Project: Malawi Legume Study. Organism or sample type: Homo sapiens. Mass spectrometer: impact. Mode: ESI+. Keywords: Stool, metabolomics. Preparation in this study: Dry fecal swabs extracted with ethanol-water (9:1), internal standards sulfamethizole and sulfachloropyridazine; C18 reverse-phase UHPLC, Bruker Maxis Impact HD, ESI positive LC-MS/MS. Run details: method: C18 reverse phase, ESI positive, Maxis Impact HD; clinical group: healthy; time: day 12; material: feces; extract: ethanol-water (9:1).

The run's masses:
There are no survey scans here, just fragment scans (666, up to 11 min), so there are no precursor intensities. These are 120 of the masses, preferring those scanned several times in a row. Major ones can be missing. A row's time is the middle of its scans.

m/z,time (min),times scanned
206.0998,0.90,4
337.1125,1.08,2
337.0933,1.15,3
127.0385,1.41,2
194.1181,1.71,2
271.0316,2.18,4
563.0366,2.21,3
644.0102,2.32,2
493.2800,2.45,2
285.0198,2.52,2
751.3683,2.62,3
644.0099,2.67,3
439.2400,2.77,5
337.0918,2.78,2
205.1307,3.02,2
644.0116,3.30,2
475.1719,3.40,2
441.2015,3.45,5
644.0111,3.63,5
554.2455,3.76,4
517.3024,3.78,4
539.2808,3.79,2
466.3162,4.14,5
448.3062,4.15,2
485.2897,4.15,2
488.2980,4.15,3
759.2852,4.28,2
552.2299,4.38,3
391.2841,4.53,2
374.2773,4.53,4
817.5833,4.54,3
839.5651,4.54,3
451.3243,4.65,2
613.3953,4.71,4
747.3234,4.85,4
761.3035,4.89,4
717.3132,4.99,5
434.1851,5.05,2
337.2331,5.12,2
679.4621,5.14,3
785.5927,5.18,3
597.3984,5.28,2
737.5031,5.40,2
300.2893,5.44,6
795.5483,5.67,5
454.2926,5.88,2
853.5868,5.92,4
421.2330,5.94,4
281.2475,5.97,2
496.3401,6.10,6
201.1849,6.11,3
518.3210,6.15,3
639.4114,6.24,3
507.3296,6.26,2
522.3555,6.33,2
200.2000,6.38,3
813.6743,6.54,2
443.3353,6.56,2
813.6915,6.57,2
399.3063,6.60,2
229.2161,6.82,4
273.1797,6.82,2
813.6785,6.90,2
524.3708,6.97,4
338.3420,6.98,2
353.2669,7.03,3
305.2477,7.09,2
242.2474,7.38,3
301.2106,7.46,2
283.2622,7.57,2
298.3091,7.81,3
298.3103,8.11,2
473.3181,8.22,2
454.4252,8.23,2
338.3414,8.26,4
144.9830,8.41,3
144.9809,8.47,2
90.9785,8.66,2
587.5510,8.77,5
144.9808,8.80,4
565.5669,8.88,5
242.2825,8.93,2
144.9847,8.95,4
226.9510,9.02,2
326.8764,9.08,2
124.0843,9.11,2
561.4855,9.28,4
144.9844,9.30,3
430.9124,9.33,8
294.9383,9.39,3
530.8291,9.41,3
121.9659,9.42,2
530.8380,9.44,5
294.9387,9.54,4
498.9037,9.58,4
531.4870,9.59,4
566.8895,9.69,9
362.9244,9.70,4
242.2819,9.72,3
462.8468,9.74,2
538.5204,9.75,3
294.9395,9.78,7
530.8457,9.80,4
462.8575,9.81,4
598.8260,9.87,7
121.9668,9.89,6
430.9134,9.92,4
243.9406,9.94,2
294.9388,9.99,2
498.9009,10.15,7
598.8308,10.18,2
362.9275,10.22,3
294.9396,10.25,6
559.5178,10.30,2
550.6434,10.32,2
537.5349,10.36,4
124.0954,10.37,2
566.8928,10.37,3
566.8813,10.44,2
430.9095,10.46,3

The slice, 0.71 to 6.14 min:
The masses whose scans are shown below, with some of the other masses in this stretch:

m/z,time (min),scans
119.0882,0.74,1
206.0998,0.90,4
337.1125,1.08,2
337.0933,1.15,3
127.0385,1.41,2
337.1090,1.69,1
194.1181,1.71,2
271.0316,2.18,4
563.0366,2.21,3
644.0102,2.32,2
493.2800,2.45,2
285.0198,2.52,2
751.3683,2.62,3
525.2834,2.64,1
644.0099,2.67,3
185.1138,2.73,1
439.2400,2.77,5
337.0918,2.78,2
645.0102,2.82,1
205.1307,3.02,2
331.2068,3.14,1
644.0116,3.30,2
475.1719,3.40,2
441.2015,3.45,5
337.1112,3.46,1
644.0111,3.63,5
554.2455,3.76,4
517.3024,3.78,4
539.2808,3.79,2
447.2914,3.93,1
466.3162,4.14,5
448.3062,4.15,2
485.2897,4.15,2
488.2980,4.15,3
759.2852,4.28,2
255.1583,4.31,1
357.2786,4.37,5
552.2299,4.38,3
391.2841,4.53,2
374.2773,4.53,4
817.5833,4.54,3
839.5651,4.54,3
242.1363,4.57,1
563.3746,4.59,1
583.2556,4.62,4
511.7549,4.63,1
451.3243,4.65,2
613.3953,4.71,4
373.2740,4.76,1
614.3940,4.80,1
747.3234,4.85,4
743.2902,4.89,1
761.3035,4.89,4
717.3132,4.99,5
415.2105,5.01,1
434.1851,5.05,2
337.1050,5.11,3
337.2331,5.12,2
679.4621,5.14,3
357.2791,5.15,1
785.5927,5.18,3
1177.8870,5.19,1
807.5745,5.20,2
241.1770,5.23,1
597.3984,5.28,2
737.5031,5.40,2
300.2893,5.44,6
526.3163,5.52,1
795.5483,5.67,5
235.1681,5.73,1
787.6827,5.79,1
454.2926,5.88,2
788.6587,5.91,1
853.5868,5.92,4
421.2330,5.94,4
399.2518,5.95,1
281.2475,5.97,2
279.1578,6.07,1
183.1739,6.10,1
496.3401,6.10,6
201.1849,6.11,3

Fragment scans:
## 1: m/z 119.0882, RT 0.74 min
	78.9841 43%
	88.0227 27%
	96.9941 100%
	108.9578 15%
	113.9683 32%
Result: Ion formula probably C6H15S+. A better scan would help confirm this.

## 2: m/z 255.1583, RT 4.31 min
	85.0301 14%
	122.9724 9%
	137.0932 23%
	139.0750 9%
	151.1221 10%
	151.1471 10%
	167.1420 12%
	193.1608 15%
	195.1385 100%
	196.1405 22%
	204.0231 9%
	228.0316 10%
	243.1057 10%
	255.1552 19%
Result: The ion is C12H24NaO4+. A better scan would help confirm this.
Annotated peaks:
  137.0932 C7H14NaO+
  139.0750 C8H11O2+
  195.1385 C12H19O2+
  255.1552 C12H24NaO4+ (precursor)

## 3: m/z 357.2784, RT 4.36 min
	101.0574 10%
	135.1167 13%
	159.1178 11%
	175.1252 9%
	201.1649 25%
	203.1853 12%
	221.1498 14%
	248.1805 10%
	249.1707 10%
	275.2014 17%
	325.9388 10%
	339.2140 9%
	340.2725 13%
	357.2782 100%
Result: Ion formula probably C24H37O2+.

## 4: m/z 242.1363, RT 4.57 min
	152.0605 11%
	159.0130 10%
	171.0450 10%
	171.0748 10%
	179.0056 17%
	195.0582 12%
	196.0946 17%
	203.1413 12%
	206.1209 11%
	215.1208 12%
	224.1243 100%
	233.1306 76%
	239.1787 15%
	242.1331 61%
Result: Mass differences fit H2O to 224.1243, C2H6O to 196.0946. Formula: undetermined. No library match.

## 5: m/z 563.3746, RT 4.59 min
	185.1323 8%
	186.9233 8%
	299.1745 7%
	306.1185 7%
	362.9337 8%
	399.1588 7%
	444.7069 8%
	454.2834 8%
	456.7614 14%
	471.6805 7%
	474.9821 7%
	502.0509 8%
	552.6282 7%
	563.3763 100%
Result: Ion formula probably C27H56NaO10+. Another ion of the same compound would help confirm this.

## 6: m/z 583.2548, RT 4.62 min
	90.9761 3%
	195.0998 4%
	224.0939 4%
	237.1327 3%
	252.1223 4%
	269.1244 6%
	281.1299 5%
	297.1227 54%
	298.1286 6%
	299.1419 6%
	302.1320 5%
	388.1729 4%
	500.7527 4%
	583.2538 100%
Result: Ion C33H35N4O6+, likely [M+H]+ of C33H34N4O6; structure open.
Annotated peaks:
  237.1327 C10H21O6+
  252.1223 C13H18NO4+
  269.1244 C11H17N4O4+
  281.1299 C17H17N2O2+
  297.1227 C17H17N2O3+
  299.1419 C22H19O+
  583.2538 C33H35N4O6+ (precursor)
Chance of each structure for C33H34N4O6 [M+H]+:
  C=CC1=C(C)C(=O)NC1=Cc1[nH]c(Cc2[nH]c3c(c2CCC(=O)O)C(C)C2=C(C=C)C(=O)NC2=C3)c(CCC(=O)O)c1C 0.11
  not listed 0.89

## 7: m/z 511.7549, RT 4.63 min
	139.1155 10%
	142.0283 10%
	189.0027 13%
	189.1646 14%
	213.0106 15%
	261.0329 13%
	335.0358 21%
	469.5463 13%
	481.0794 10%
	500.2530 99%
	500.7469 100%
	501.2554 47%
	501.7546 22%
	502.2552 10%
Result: Formula: undetermined. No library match.

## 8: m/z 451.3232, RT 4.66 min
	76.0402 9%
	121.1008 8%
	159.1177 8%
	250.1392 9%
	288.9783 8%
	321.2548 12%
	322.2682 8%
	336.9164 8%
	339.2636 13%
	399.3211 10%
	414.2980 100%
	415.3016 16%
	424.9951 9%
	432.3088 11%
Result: [M+H]+ of C26H43NO5; probably Glycoursodeoxycholic acid, CC(CCC(=O)NCC(=O)O)C1CCC2C3C(O)CC4CC(O)CCC4(C)C3CCC12C or a near isomer. What was isolated is the M+1 isotope of that ion.

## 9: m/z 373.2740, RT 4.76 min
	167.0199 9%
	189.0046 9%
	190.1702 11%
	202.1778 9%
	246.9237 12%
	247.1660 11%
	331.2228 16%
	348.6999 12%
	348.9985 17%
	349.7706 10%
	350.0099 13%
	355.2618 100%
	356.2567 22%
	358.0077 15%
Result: Ion formula probably C24H37O3+. Some main peaks are unassigned, so the spectrum may be mixed.

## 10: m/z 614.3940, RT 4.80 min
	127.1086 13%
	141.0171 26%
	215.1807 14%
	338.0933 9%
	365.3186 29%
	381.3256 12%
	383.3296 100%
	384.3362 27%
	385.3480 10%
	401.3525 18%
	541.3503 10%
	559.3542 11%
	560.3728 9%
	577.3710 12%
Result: Ion formula probably C33H57O10+. What was isolated is the M+1 isotope of that ion.

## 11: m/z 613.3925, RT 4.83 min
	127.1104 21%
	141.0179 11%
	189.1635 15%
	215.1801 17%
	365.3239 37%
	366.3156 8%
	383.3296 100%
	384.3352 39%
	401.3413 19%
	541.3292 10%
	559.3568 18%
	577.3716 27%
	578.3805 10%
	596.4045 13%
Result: Ion formula probably C33H57O10+. Likely class: Steroids and steroid derivatives.
Annotated peaks:
  141.0179 C6H5O4+
  189.1635 C14H21+
  215.1801 C16H23+
  383.3296 C27H43O+
  401.3413 C27H45O2+
  577.3716 C33H53O8+ (loss of 2 H2O)
Chance of each structure for C33H56O10 [M+H]+:
  cholestane-3,7,12,25-tetrol-3-glucuronide, CC(CCCC(C)(C)O)C1CCC2C3C(O)CC4CC(OC5OC(C(=O)O)C(O)C(O)C5O)CCC4(C)C3CC(O)C12C 0.21
  not listed 0.79

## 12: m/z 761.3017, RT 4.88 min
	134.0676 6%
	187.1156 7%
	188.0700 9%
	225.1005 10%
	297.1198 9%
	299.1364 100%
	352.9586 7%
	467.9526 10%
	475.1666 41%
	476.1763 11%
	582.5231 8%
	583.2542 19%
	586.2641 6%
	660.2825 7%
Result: Ion formula probably C39H45N4O12+.
Annotated peaks:
  188.0700 C11H10NO2+
  299.1364 C12H19N4O5+
  476.1763 C20H30NO12+
  660.2825 C37H42NO10+
Chance of each structure for C39H44N4O12 [M+H]+:
  Bilirubin glucuronide, C=CC1=C(C)C(=Cc2[nH]c(Cc3[nH]c(C=C4NC(=O)C(C)=C4C=C)c(C)c3CCC(=O)O)c(CCC(=O)OC3OC(C(=O)O)C(O)C(O)C3O)c2C)NC1=O 0.22
  mono(glucosyluronic acid)bilirubin, C=CC1=C(C)C(=Cc2[nH]c(Cc3[nH]c(C=C4NC(=O)C(C)=C4C=C)c(C)c3CCC(=O)OC3OC(C(=O)O)C(O)C(O)C3O)c(CCC(=O)O)c2C)NC1=O 0.12
  C=CC1=C(C)C(=Cc2[nH]c(Cc3[nH]c(C=C4NC(=O)C(C)=C4C=C)c(C)c3CCC(=O)O)c(CCC(=O)OC3C(O)OC(C(=O)O)C(O)C3O)c2C)NC1=O 0.07
  C=CC1=C(C)C(=Cc2[nH]c(Cc3[nH]c(C=C4NC(=O)C(C)=C4C=C)c(C)c3CCC(=O)OC3C(O)C(O)OC(C(=O)O)C3O)c(CCC(=O)O)c2C)NC1=O 0.03
  not listed 0.56

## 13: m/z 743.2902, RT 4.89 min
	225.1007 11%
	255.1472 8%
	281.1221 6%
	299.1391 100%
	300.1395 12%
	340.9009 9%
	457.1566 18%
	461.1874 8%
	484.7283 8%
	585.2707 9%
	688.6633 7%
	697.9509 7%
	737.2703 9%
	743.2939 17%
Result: Ion formula probably C39H43N4O11+. A better scan would help confirm this.
Annotated peaks:
  225.1007 C14H13N2O+
  281.1221 C11H21O8+
  299.1391 C17H19N2O3+
  743.2939 C39H43N4O11+ (precursor)

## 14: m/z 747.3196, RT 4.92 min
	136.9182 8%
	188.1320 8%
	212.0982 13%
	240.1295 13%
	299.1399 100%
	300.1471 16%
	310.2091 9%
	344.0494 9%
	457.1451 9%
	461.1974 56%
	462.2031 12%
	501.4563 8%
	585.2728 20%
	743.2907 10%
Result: Ion formula probably C39H47N4O11+. A better scan would help confirm this.
Annotated peaks:
  299.1399 C17H19N2O3+
  457.1451 C19H25N2O11+
  585.2728 C33H37N4O6+
Chance of each structure for C39H46N4O11 [M+H]+:
  C=CC1=C(C)C(=Cc2[nH]c(Cc3[nH]c(C=C4NC(=O)C(C)=C4C=C)c(C)c3CCC(=O)OCC3OC(O)C(O)C(O)C3O)c(CCC(=O)O)c2C)NC1=O 0.25
  C=CC1=C(C)C(=Cc2[nH]c(Cc3[nH]c(C=C4NC(=O)C(C)=C4C=C)c(C)c3CCC(=O)O)c(CCC(=O)OC3OC(CO)C(O)C(O)C3O)c2C)NC1=O 0.05
  not listed 0.70

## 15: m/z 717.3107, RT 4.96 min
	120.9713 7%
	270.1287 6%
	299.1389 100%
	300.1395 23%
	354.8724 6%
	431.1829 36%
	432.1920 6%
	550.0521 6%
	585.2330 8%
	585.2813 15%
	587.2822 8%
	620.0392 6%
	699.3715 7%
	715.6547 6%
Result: Ion formula probably C38H45N4O10+. A better scan would help confirm this.
Annotated peaks:
  299.1389 C17H19N2O3+
  432.1920 C25H26N3O4+
  585.2330 C32H33N4O7+
Chance of each structure for C38H44N4O10 [M+H]+:
  C=CC1=C(C)C(=Cc2[nH]c(Cc3[nH]c(C=C4NC(=O)C(C)=C4C=C)c(C)c3CCC(=O)O)c(CCC(=O)OC3OCC(O)C(O)C3O)c2C)NC1=O 0.25
  C=CC1=C(C)C(=Cc2[nH]c(Cc3[nH]c(C=C4NC(=O)C(C)=C4C=C)c(C)c3CCC(=O)O)c(CCC(=O)OC3C(O)OCC(O)C3O)c2C)NC1=O (in silico) 0.03
  not listed 0.72

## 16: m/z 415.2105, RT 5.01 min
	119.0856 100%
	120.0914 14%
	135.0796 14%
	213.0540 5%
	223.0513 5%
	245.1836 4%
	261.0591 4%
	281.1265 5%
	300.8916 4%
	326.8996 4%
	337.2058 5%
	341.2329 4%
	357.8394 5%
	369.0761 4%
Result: Ion formula probably C24H31O6+.
Annotated peaks:
  119.0856 C9H11+
  135.0796 C9H11O+
  213.0540 C13H9O3+

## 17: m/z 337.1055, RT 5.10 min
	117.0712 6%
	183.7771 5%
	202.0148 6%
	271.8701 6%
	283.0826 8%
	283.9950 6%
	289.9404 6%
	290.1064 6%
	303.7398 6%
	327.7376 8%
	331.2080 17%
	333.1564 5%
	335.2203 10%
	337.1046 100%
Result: Ion formula probably C20H17O5+. A better scan would help confirm this.

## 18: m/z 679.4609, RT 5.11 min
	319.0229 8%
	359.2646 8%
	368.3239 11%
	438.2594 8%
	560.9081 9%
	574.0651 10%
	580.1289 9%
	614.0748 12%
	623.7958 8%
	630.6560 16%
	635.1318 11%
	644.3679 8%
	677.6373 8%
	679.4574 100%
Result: Ion formula probably C33H68NaO12+. Another ion of the same compound would help confirm this.

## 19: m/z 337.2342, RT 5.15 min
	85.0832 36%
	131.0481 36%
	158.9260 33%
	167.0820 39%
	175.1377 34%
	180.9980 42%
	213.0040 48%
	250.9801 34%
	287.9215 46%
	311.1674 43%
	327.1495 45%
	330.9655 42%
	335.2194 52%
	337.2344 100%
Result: The ion is C18H34NaO4+. Another ion of the same compound would help confirm this.

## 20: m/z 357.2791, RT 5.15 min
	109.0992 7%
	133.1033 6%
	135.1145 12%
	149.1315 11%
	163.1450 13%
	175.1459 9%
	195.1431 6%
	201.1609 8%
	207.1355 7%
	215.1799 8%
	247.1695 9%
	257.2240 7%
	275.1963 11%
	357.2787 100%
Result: The ion is C24H37O2+.

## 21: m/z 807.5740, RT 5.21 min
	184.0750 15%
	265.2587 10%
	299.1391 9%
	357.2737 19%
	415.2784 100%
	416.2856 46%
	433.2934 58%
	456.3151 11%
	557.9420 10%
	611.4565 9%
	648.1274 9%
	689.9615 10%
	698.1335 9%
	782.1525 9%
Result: The ion is C48H80NaO8+. A better scan would help confirm this.

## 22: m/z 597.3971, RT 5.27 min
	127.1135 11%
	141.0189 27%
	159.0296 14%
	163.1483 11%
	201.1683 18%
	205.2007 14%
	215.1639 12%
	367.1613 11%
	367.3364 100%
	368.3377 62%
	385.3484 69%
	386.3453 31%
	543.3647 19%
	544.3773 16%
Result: Ion formula probably C33H57O9+. A better scan would help confirm this.
Annotated peaks:
  141.0189 C6H5O4+
  159.0296 C6H7O5+
  163.1483 C12H19+
  215.1639 C12H23O3+
  367.3364 C27H43+
  385.3484 C27H45O+
  543.3647 C33H51O6+ (loss of 3 H2O)

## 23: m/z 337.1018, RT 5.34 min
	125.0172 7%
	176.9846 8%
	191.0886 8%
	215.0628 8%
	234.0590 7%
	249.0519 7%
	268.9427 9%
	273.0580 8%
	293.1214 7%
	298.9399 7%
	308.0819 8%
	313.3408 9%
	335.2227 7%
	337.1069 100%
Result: Ion formula probably C18H18NaO5+. Another ion of the same compound would help confirm this.

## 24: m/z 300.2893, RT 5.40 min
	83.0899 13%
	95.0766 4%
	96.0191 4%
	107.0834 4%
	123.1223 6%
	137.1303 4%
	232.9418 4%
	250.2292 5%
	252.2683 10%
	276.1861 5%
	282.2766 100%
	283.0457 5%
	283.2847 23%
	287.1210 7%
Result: The ion is C18H38NO2+. A better scan would help confirm this.

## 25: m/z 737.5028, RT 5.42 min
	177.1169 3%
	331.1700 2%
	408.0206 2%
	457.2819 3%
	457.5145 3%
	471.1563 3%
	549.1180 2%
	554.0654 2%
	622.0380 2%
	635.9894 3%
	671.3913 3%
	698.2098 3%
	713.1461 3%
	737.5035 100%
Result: The ion is C36H74NaO13+. Another ion of the same compound would help confirm this.

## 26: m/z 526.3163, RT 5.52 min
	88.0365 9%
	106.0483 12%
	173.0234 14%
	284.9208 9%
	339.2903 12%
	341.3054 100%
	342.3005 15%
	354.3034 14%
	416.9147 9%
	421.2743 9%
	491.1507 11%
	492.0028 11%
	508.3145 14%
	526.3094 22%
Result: Probably LPS 18:0, C24H48NO9P, as [M+H]+.
Annotated peaks:
  339.2903 C21H39O3+
  341.3054 C21H41O3+
  342.3005 C20H40NO3+
  421.2743 C21H42O6P+
  526.3094 C24H49NO9P+ (precursor)

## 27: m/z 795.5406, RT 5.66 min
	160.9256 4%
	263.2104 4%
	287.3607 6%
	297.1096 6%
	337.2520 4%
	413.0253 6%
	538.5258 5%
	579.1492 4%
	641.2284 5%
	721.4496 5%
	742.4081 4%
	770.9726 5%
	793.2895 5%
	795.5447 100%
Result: Ion formula probably C39H80NaO14+. Another ion of the same compound would help confirm this.

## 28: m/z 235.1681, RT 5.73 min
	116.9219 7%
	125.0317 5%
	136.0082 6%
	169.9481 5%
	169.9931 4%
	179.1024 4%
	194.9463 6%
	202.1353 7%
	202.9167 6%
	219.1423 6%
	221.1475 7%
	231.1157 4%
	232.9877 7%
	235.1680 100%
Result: Ion formula probably C15H23O2+. A better scan would help confirm this.

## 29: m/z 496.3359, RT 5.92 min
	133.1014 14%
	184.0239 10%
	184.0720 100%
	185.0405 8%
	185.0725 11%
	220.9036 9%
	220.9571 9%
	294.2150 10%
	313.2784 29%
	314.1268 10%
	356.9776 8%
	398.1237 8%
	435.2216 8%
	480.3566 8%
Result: The ion is C24H51NO7P+. A better scan would help confirm this.
Annotated peaks:
  133.1014 C10H13+
  184.0720 C5H15NO4P+

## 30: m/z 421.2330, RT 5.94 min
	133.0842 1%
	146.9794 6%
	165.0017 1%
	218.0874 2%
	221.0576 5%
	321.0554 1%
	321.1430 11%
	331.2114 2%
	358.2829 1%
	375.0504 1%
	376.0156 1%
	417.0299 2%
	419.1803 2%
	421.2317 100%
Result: [M+Na]+ of C18H39O7P; best candidate, uncertain: Tri(butoxyethyl)phosphate, CCCCOCCOP(=O)(OCCOCCCC)OCCOCCCC.

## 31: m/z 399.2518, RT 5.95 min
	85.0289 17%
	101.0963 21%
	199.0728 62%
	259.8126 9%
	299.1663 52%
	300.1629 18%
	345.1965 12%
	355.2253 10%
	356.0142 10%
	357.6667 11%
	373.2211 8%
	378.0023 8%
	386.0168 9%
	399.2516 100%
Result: Comes out with scan 30, and the two masses fit one molecule, C18H39O7P, as [M+Na]+ there and [M+H]+ here. [M+H]+ of C18H39O7P; best candidate, uncertain: Tri(butoxyethyl)phosphate, CCCCOCCOP(=O)(OCCOCCCC)OCCOCCCC.

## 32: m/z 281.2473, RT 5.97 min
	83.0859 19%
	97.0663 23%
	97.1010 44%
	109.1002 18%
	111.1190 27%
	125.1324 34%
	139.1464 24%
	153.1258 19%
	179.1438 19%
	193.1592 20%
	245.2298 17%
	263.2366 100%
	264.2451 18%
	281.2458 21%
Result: Probably FA 18:2, C18H32O2, as [M+H]+.
Annotated peaks:
  83.0859 C6H11+
  97.1010 C7H13+
  109.1002 C8H13+
  125.1324 C9H17+
  179.1438 C12H19O+
  193.1592 C13H21O+ (loss of C5H12O)
  263.2366 C18H31O+ (loss of H2O)
  281.2458 C18H33O2+ (precursor)

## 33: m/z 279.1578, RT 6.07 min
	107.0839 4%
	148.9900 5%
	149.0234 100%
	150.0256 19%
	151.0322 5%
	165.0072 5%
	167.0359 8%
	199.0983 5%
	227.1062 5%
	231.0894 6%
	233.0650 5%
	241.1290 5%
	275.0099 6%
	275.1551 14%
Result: Ion C16H23O4+, likely [M+H]+ of C16H22O4; structure open. Likely class: Benzene and substituted derivatives.
Annotated peaks:
  149.0234 C8H5O3+
  227.1062 C15H15O2+
Chance of each structure for C16H22O4 [M+H]+:
  Diisobutyl phthalate, CC(C)COC(=O)c1ccccc1C(=O)OCC(C)C 0.09
  Dibutyl phthalate, CCCCOC(=O)c1ccccc1C(=O)OCCCC 0.04
  Octyl hydrogen phthalate, CCCCCCCCOC(=O)c1ccccc1C(=O)O 0.03
  not listed 0.84

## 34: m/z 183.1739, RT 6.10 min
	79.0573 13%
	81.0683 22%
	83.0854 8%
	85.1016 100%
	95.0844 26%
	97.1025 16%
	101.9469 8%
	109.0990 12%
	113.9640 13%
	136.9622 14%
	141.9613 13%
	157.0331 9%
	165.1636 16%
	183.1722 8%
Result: Ion C12H23O+, likely [M+H]+ of C12H22O; structure open.
Annotated peaks:
  83.0854 C6H11+
  85.1016 C6H13+ (loss of C6H10O)
  95.0844 C7H11+ (loss of C5H12O)
  97.1025 C7H13+ (loss of C5H10O)
  165.1636 C12H21+ (loss of H2O)
Chance of each structure for C12H22O [M+H]+:
  Geosmin, CC1CCCC2(C)CCCCC12O 0.13
  Toblerol J, CCCCCCC=CCC1CC1O 0.05
  1-cyclohex-2-en-1-yl-2-methylpentan-3-ol, CCC(O)C(C)CC1C=CCCC1 0.05
  not listed 0.77

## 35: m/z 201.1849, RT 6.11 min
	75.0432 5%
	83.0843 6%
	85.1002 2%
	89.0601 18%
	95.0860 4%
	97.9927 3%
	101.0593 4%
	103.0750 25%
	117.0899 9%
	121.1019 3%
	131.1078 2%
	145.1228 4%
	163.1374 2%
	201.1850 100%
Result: Ion C12H25O2+, likely [M+H]+ of C12H24O2; structure open. Likely class: Fatty Acyls.
Annotated peaks:
  75.0432 C3H7O2+
  83.0843 C6H11+
  85.1002 C6H13+
  95.0860 C7H11+
  101.0593 C5H9O2+
  103.0750 C5H11O2+ (loss of C7H14)
  117.0899 C6H13O2+ (loss of C6H12)
  121.1019 C9H13+
  131.1078 C7H15O2+ (loss of C5H10)
  145.1228 C8H17O2+ (loss of C4H8)
  201.1850 C12H25O2+ (precursor)

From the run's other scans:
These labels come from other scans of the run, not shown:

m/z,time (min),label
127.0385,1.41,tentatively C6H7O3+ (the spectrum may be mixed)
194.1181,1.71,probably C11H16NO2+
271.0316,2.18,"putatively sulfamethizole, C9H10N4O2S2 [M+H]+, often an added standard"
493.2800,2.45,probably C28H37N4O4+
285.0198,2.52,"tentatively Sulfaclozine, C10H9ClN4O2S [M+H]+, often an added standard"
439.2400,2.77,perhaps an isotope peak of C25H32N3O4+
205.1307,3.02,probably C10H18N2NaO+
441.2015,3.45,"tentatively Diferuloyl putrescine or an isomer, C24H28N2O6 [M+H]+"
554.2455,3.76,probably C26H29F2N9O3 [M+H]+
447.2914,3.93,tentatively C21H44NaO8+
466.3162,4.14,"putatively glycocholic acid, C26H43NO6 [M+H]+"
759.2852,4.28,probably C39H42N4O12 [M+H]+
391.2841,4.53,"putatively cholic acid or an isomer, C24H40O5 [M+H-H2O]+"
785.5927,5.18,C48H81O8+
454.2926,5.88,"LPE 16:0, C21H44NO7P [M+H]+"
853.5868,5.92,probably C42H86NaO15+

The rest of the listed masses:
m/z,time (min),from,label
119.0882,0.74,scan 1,tentatively C6H15S+
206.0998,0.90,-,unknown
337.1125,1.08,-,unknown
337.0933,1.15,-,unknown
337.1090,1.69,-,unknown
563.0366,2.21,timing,"probably [2M+Na]+ of the molecule that gives 271.0316 (putatively sulfamethizole), often an added standard"
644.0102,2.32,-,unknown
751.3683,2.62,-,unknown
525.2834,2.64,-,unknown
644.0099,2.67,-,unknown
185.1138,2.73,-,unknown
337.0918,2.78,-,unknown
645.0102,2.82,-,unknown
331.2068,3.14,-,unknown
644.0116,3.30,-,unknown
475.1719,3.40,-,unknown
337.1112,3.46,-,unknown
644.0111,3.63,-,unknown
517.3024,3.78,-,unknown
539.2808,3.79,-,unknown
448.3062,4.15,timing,probably [M+H-H2O]+ of the molecule that gives 466.3162 (putatively glycocholic acid)
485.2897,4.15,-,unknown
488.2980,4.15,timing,probably [M+Na]+ of the molecule that gives 466.3162 (putatively glycocholic acid)
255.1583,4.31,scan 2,probably C12H24NaO4+
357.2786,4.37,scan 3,tentatively C24H37O2+
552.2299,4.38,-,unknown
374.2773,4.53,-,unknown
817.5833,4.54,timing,probably [2M+H]+ of the molecule that gives 391.2841 (putatively cholic acid or an isomer)
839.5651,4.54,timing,probably [2M+Na]+ of the molecule that gives 391.2841 (putatively cholic acid or an isomer)
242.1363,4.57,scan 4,unknown
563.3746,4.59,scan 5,tentatively C27H56NaO10+
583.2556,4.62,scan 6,probably C33H34N4O6 [M+H]+
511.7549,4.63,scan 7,unknown
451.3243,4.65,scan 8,perhaps an isotope peak of C26H44NO5+
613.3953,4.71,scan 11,tentatively C33H57O10+
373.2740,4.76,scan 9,tentatively C24H37O3+ (the spectrum may be mixed)
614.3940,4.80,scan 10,perhaps an isotope peak of C33H57O10+
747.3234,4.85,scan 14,tentatively C39H47N4O11+
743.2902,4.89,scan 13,tentatively C39H43N4O11+
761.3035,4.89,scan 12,tentatively C39H45N4O12+
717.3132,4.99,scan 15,tentatively C38H45N4O10+
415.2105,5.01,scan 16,tentatively C24H31O6+
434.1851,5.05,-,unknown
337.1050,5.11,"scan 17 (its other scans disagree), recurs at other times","tentatively C20H17O5+ (perhaps background, or a peak's tail)"
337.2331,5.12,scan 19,probably C18H34NaO4+
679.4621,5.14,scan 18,tentatively C33H68NaO12+
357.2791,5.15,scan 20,probably C24H37O2+
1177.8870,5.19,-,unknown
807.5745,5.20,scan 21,probably C48H80NaO8+
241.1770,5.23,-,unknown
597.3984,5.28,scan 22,tentatively C33H57O9+
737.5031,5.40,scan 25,probably C36H74NaO13+
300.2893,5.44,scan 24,probably C18H38NO2+
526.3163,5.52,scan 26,"likely LPS 18:0, C24H48NO9P [M+H]+"
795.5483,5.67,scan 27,tentatively C39H80NaO14+
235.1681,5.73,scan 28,tentatively C15H23O2+
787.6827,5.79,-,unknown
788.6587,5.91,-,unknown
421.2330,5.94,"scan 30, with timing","probably [M+Na]+ of the molecule that gives 399.2518 (tentatively Tri(butoxyethyl)phosphate), usually a lab contaminant"
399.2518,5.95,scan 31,"tentatively Tri(butoxyethyl)phosphate, C18H39O7P [M+H]+, usually a lab contaminant"
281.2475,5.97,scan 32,"likely FA 18:2, C18H32O2 [M+H]+"
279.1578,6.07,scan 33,probably C16H22O4 [M+H]+
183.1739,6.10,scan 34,probably C12H22O [M+H]+
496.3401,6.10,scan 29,probably C24H51NO7P+
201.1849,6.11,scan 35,probably C12H24O2 [M+H]+

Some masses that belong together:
- At 2.18 min, 2 masses probably come from one molecule, putatively sulfamethizole (C9H10N4O2S2), often an added standard: 271.0316 [M+H]+ and 563.0366 [2M+Na]+.
- At 4.14 min, 3 masses probably come from one molecule, putatively glycocholic acid (C26H43NO6): 466.3162 [M+H]+, 488.2980 [M+Na]+ and 448.3062 [M+H-H2O]+.
- At 4.53 min, 3 masses probably come from one molecule, putatively cholic acid or an isomer (C24H40O5): 391.2841 [M+H-H2O]+, 817.5833 [2M+H]+ and 839.5651 [2M+Na]+.
- At 5.95 min, 2 masses probably come from one molecule, tentatively Tri(butoxyethyl)phosphate (C18H39O7P), usually a lab contaminant: 399.2518 [M+H]+ and 421.2330 [M+Na]+.